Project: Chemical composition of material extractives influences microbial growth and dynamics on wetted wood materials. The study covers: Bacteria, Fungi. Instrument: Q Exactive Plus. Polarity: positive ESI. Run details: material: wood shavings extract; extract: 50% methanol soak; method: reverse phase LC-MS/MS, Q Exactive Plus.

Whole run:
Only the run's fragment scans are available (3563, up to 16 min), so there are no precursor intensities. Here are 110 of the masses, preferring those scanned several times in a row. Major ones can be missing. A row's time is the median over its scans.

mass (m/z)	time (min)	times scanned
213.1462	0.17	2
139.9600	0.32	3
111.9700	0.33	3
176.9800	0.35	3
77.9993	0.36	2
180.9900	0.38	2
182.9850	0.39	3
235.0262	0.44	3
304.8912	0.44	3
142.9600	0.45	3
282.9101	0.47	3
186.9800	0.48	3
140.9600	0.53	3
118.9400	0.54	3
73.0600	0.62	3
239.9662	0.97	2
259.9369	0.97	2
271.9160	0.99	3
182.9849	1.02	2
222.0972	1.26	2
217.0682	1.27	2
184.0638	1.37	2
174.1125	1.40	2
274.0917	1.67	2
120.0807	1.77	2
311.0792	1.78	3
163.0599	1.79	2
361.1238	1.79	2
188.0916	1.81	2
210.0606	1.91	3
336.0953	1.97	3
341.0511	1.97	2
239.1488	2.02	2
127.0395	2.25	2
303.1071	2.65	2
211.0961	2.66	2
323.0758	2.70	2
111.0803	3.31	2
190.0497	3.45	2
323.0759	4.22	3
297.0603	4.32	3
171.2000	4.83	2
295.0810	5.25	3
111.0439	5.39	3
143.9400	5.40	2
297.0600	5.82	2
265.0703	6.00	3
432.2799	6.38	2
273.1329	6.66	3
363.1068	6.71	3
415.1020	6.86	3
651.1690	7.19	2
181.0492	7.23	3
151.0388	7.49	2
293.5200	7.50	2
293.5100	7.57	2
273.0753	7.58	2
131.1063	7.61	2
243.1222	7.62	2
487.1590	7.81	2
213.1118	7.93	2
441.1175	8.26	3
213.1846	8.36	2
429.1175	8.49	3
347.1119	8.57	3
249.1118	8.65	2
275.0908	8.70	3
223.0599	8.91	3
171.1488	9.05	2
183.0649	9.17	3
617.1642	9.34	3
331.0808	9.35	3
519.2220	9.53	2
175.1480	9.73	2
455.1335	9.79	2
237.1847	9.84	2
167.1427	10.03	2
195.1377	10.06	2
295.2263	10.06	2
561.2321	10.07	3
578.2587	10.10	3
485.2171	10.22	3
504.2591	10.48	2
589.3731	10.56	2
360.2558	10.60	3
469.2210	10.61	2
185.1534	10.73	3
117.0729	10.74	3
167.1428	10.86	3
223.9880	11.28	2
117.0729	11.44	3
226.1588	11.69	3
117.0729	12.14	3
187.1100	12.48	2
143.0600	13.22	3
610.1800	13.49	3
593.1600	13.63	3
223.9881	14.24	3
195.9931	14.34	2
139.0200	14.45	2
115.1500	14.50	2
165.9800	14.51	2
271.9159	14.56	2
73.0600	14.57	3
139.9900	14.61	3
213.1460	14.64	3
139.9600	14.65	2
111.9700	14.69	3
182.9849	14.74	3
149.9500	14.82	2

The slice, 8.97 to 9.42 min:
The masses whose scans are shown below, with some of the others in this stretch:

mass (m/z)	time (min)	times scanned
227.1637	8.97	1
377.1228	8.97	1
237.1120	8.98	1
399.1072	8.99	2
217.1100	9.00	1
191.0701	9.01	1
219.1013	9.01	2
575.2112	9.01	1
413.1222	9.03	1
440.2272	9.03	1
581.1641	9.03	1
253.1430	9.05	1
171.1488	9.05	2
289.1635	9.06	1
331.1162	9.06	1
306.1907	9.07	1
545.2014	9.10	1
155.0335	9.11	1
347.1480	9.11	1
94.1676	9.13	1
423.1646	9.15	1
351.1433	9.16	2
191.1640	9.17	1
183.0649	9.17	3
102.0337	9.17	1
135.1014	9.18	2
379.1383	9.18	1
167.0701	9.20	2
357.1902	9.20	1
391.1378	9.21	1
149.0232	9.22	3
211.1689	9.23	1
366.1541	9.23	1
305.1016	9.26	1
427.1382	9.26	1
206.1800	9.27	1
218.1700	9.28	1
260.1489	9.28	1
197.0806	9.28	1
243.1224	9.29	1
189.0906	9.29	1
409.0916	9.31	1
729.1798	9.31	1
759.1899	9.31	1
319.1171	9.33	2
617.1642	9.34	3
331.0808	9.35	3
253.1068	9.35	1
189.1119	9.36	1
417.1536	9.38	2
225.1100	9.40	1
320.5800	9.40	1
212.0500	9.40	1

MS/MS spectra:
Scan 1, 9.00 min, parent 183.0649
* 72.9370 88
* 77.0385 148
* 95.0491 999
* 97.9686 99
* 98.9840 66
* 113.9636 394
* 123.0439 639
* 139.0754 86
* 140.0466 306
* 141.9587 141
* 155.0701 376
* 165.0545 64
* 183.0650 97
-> C9H11O4+; most likely C9H10O4 as [M+H]+. No structure assigned. Estimated probability 0.98.
Chance of each structure for C9H10O4 [M+H]+: Syringaldehyde, COc1cc(C=O)cc(OC)c1O 32%; not listed 68%

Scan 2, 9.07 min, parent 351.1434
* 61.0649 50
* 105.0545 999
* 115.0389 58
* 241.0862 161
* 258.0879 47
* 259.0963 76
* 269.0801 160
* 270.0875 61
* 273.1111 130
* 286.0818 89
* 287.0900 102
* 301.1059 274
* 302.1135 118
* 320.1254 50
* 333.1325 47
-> C18H23O7+; most likely C18H22O7 as [M+H]+. No structure assigned. Estimated probability 0.85.

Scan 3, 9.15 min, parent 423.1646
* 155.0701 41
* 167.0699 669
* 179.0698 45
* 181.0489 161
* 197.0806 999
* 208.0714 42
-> C21H27O9+; most likely C21H26O9 as [M+H]+. No structure assigned. Estimated probability 0.96.
Chance of each structure for C21H26O9 [M+H]+: COc1cc(C(=O)C(CO)Oc2c(OC)cc(C(C)O)cc2OC)cc(OC)c1O (in silico) 9%; COc1cc(C(CO)C(=O)C(CO)c2cc(OC)c(O)c(OC)c2)cc(OC)c1O 5%; COc1cc(C(O)C(CO)Oc2c(OC)cc(C(=O)CCO)cc2OC)ccc1O 4%; not listed 82%

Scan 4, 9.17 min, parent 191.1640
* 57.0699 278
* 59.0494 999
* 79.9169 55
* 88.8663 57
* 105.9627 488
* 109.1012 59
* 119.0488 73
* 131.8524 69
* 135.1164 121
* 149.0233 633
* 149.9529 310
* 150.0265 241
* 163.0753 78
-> C10H23O3+; most likely C10H22O3 as [M+H]+. No structure assigned. Some main peaks are unassigned, so the spectrum may be mixed.

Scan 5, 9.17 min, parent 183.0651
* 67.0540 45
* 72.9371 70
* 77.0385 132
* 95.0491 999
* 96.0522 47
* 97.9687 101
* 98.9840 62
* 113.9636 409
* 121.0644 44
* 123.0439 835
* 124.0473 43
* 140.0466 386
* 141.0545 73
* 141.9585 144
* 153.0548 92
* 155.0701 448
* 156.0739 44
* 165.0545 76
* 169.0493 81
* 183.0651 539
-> C9H11O4+; most likely C9H10O4 as [M+H]+. No structure assigned. Estimated probability 0.98.
Chance of each structure for C9H10O4 [M+H]+: Syringaldehyde, COc1cc(C=O)cc(OC)c1O 32%; not listed 68%

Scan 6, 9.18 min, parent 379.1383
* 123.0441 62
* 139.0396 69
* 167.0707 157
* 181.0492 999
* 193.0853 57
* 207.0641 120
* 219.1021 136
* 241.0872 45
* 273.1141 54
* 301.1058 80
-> C19H23O8+; most likely C19H22O8 as [M+H]+. No structure assigned. Estimated probability 0.79.
Chance of each structure for C19H22O8 [M+H]+: COc1cc(C(=O)C(CO)Oc2c(OC)cccc2OC)cc(OC)c1O 20%; COc1cc(C(=O)C(CO)c2cc(OC)c(O)c(OC)c2)cc(OC)c1O 7%; COc1cc(C(CO)C(=O)c2cc(OC)c(O)c(OC)c2)c(OC)cc1O 4%; not listed 69%

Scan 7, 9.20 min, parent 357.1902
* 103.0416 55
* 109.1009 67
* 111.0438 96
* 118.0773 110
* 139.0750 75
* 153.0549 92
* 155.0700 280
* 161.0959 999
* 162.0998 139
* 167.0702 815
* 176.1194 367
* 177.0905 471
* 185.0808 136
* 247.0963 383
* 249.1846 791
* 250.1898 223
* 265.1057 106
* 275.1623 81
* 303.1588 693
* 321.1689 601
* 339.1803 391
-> Neutral losses: H2O to 339.1803, 2 H2O to 321.1689, 3 H2O to 303.1588. Small ions: 153.0549 C8H9O3+, 109.1009 C8H13+. No formula scored well. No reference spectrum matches.

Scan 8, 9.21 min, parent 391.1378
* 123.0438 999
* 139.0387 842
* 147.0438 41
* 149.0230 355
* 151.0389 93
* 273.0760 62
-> Tentatively CC(C)COC(=O)OC1Cc2c(O)cc(O)cc2OC1c1ccc(O)c(O)c1 or a related isomer (C20H22O8, [M+H]+). Estimated probability 0.52. Class: Flavonoids.

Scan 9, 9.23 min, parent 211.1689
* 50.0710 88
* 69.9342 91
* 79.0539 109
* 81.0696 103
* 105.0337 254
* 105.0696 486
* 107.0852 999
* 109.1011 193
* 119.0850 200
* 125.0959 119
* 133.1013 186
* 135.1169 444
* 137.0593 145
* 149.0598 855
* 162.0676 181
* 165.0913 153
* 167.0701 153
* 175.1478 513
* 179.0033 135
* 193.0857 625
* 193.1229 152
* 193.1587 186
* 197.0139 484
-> The ion is C13H23O2+. May be an in-source fragment. Estimated probability 0.98.

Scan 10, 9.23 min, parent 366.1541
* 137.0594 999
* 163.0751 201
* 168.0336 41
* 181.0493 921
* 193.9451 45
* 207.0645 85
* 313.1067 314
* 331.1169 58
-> C18H24NO7+; most likely C18H20O7 as [M+NH4]+. No structure assigned. Estimated probability 0.98.
Chance of each structure for C18H20O7 [M+NH4]+: COc1cc(CC(CO)c2cc(C(=O)O)cc(OC)c2O)ccc1O 18%; not listed 82%

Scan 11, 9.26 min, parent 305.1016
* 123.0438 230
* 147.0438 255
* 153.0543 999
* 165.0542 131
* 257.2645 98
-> The ion is C16H17O6+. Estimated probability 1.00. Class: Flavonoids.

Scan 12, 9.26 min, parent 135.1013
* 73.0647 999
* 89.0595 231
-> Neutral losses: C2H6O to 89.0595. Likely 2-(2-Ethoxyethoxy)ethanol, CCOCCOCCO (C6H14O3, [M+H]+). Estimated probability 0.80. Class: Organooxygen compounds.
Chance of each structure for C6H14O3 [M+H]+: 2-(2-Ethoxyethoxy)ethanol, CCOCCOCCO 80%; not listed 20%

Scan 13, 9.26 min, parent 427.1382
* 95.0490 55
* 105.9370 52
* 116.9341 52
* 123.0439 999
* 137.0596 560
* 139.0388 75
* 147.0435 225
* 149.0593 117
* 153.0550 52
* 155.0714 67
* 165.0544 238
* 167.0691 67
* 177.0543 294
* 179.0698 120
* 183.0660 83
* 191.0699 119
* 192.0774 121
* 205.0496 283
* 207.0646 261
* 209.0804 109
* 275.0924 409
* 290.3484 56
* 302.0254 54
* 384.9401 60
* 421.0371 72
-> C23H23O8+; most likely C23H22O8 as [M+H]+. No structure assigned. Estimated probability 0.82.
Chance of each structure for C23H22O8 [M+H]+: COc1cc(O)c(C2CC(c3ccc(O)c(O)c3)Oc3cc(O)cc(O)c32)c(OC)c1 37%; not listed 63%

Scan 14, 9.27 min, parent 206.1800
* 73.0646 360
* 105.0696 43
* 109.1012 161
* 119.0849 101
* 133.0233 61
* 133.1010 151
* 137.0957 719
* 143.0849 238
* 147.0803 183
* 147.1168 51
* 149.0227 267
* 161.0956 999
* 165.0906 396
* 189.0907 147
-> No formula scored well. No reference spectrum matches.

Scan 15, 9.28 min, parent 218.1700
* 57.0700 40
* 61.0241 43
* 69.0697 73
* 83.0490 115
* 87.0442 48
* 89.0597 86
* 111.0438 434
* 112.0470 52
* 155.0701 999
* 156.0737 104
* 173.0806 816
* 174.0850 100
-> Small ions: 69.0697 C5H9+. No formula scored well. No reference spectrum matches.

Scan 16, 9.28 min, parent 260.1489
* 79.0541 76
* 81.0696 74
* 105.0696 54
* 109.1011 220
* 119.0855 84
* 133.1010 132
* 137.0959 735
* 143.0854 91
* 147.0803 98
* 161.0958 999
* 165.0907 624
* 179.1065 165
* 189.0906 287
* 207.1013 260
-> C12H22NO5+; most likely C12H18O5 as [M+NH4]+. No structure assigned. Estimated probability 0.98.

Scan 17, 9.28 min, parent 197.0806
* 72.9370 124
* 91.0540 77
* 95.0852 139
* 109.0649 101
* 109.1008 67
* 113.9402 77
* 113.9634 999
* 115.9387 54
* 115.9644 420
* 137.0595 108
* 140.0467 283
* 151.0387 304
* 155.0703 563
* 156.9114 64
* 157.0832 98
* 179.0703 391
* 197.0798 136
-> Neutral losses: H2O to 179.0703, C2H2O to 155.0703, C2H6O to 151.0387, C2H4O2 to 137.0595. C10H13O4+; most likely C10H12O4 as [M+H]+. No structure assigned. Estimated probability 0.89.
Chance of each structure for C10H12O4 [M+H]+: beta-Hydroxypropiovanillone, COc1cc(C(=O)CCO)ccc1O 35%; 3-hydroxy-1-(3-hydroxy-4-methoxyphenyl)propan-1-one, COc1ccc(C(=O)CCO)cc1O 4%; not listed 61%

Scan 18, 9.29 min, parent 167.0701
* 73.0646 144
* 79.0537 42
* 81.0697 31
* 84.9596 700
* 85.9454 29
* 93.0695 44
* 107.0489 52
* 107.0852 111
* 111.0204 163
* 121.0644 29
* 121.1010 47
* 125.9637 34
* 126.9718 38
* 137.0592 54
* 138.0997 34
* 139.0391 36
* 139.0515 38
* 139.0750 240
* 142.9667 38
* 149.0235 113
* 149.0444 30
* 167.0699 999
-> Neutral losses: CO to 139.0750. C9H11O3+; most likely C9H10O3 as [M+H]+. No structure assigned.

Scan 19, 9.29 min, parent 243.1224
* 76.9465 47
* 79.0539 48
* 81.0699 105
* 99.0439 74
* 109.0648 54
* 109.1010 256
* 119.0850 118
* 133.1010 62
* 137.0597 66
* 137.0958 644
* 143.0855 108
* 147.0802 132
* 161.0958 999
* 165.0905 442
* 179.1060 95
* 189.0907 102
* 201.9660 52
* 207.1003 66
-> Elutes with scan 16, and the two masses fit one molecule, C12H18O5, as [M+NH4]+ there and [M+H]+ here. That would make the ion C12H19O5+.

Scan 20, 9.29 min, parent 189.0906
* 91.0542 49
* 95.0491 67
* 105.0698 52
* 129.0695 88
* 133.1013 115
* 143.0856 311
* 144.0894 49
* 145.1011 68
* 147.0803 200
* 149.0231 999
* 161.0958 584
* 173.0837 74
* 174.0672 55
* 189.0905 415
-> Neutral losses: CO to 161.0958, C2H2O to 147.0803, CH2O2 to 143.0856. The ion is C12H13O2+. This scan alone may not settle the call. Estimated probability 0.91.

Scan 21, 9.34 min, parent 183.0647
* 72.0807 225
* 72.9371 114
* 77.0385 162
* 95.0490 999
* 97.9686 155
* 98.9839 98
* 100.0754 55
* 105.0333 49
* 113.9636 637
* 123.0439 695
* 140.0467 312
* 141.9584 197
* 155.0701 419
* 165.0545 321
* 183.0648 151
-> C9H11O4+; most likely C9H10O4 as [M+H]+. No structure assigned. Estimated probability 0.98.
Chance of each structure for C9H10O4 [M+H]+: Syringaldehyde, COc1cc(C=O)cc(OC)c1O 32%; not listed 68%

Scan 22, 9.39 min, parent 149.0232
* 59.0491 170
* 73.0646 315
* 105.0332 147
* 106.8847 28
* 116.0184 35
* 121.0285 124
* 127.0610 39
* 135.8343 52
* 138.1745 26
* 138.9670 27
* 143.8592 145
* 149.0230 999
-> Neutral losses: CO to 121.0285, CO2 to 105.0332. Ion formula probably C8H5O3+. This scan alone may not settle the call.

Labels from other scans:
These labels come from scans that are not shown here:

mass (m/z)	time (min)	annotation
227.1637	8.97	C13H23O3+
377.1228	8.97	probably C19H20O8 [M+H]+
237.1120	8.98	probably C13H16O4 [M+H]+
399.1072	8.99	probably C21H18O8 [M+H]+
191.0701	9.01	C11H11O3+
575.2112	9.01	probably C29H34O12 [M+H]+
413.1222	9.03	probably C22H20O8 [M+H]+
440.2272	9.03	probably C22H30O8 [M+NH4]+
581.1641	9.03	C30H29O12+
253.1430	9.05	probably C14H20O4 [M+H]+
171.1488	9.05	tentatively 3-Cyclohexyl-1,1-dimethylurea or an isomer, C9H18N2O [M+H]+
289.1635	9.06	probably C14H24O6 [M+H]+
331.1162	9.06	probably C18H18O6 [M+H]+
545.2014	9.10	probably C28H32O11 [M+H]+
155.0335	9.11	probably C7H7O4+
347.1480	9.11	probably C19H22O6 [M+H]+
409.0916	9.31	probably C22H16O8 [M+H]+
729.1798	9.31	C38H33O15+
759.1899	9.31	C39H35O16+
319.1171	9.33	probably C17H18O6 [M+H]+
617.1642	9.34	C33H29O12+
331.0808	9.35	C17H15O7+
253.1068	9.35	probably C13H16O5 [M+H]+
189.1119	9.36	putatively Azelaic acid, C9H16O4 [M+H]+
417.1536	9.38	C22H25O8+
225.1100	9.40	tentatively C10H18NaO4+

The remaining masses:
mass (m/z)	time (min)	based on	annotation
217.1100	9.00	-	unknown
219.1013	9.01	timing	probably [M+H-H2O]+ of the molecule that gives 237.1120 (C13H16O4)
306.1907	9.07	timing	probably [M+NH4]+ of the molecule that gives 289.1635 (C14H24O6)
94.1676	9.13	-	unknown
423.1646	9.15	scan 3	probably C21H26O9 [M+H]+
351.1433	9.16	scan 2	probably C18H22O7 [M+H]+
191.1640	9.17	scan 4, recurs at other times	probably C10H22O3 [M+H]+ (the spectrum may be mixed) (perhaps background, or a peak's tail)
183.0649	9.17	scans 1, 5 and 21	probably C9H10O4 [M+H]+
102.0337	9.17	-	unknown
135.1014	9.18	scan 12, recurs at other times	likely 2-(2-Ethoxyethoxy)ethanol, C6H14O3 [M+H]+, usually a lab contaminant (perhaps background, or a peak's tail)
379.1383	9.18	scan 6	probably C19H22O8 [M+H]+
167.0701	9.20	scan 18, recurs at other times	probably C9H10O3 [M+H]+ (perhaps background, or a peak's tail)
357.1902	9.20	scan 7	unknown
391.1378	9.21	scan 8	tentatively CC(C)COC(=O)OC1Cc2c(O)cc(O)cc2OC1c1ccc(O)c(O)c1 or an isomer, C20H22O8 [M+H]+
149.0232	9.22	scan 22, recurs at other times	tentatively C8H5O3+ (perhaps background, or a peak's tail)
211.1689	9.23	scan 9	C13H23O2+
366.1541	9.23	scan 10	probably C18H20O7 [M+NH4]+
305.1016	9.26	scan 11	C16H17O6+
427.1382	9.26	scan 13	probably C23H22O8 [M+H]+
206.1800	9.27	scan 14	unknown
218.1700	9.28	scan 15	unknown
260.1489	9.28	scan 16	probably C12H18O5 [M+NH4]+
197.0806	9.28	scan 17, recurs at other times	probably C10H12O4 [M+H]+ (perhaps background, or a peak's tail)
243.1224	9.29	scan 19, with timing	probably [M+H]+ of the molecule that gives 260.1489 (C12H18O5)
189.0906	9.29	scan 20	probably C12H13O2+
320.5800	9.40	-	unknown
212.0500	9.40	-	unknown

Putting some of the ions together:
- At 8.98 min, 2 masses probably come from one molecule, C13H16O4: 237.1120 [M+H]+ and 219.1013 [M+H-H2O]+.
- At 9.06 min, 2 masses probably come from one molecule, C14H24O6: 289.1635 [M+H]+ and 306.1907 [M+NH4]+.
- At 9.28 min, 2 masses probably come from one molecule, C12H18O5: 260.1489 [M+NH4]+ and 243.1224 [M+H]+.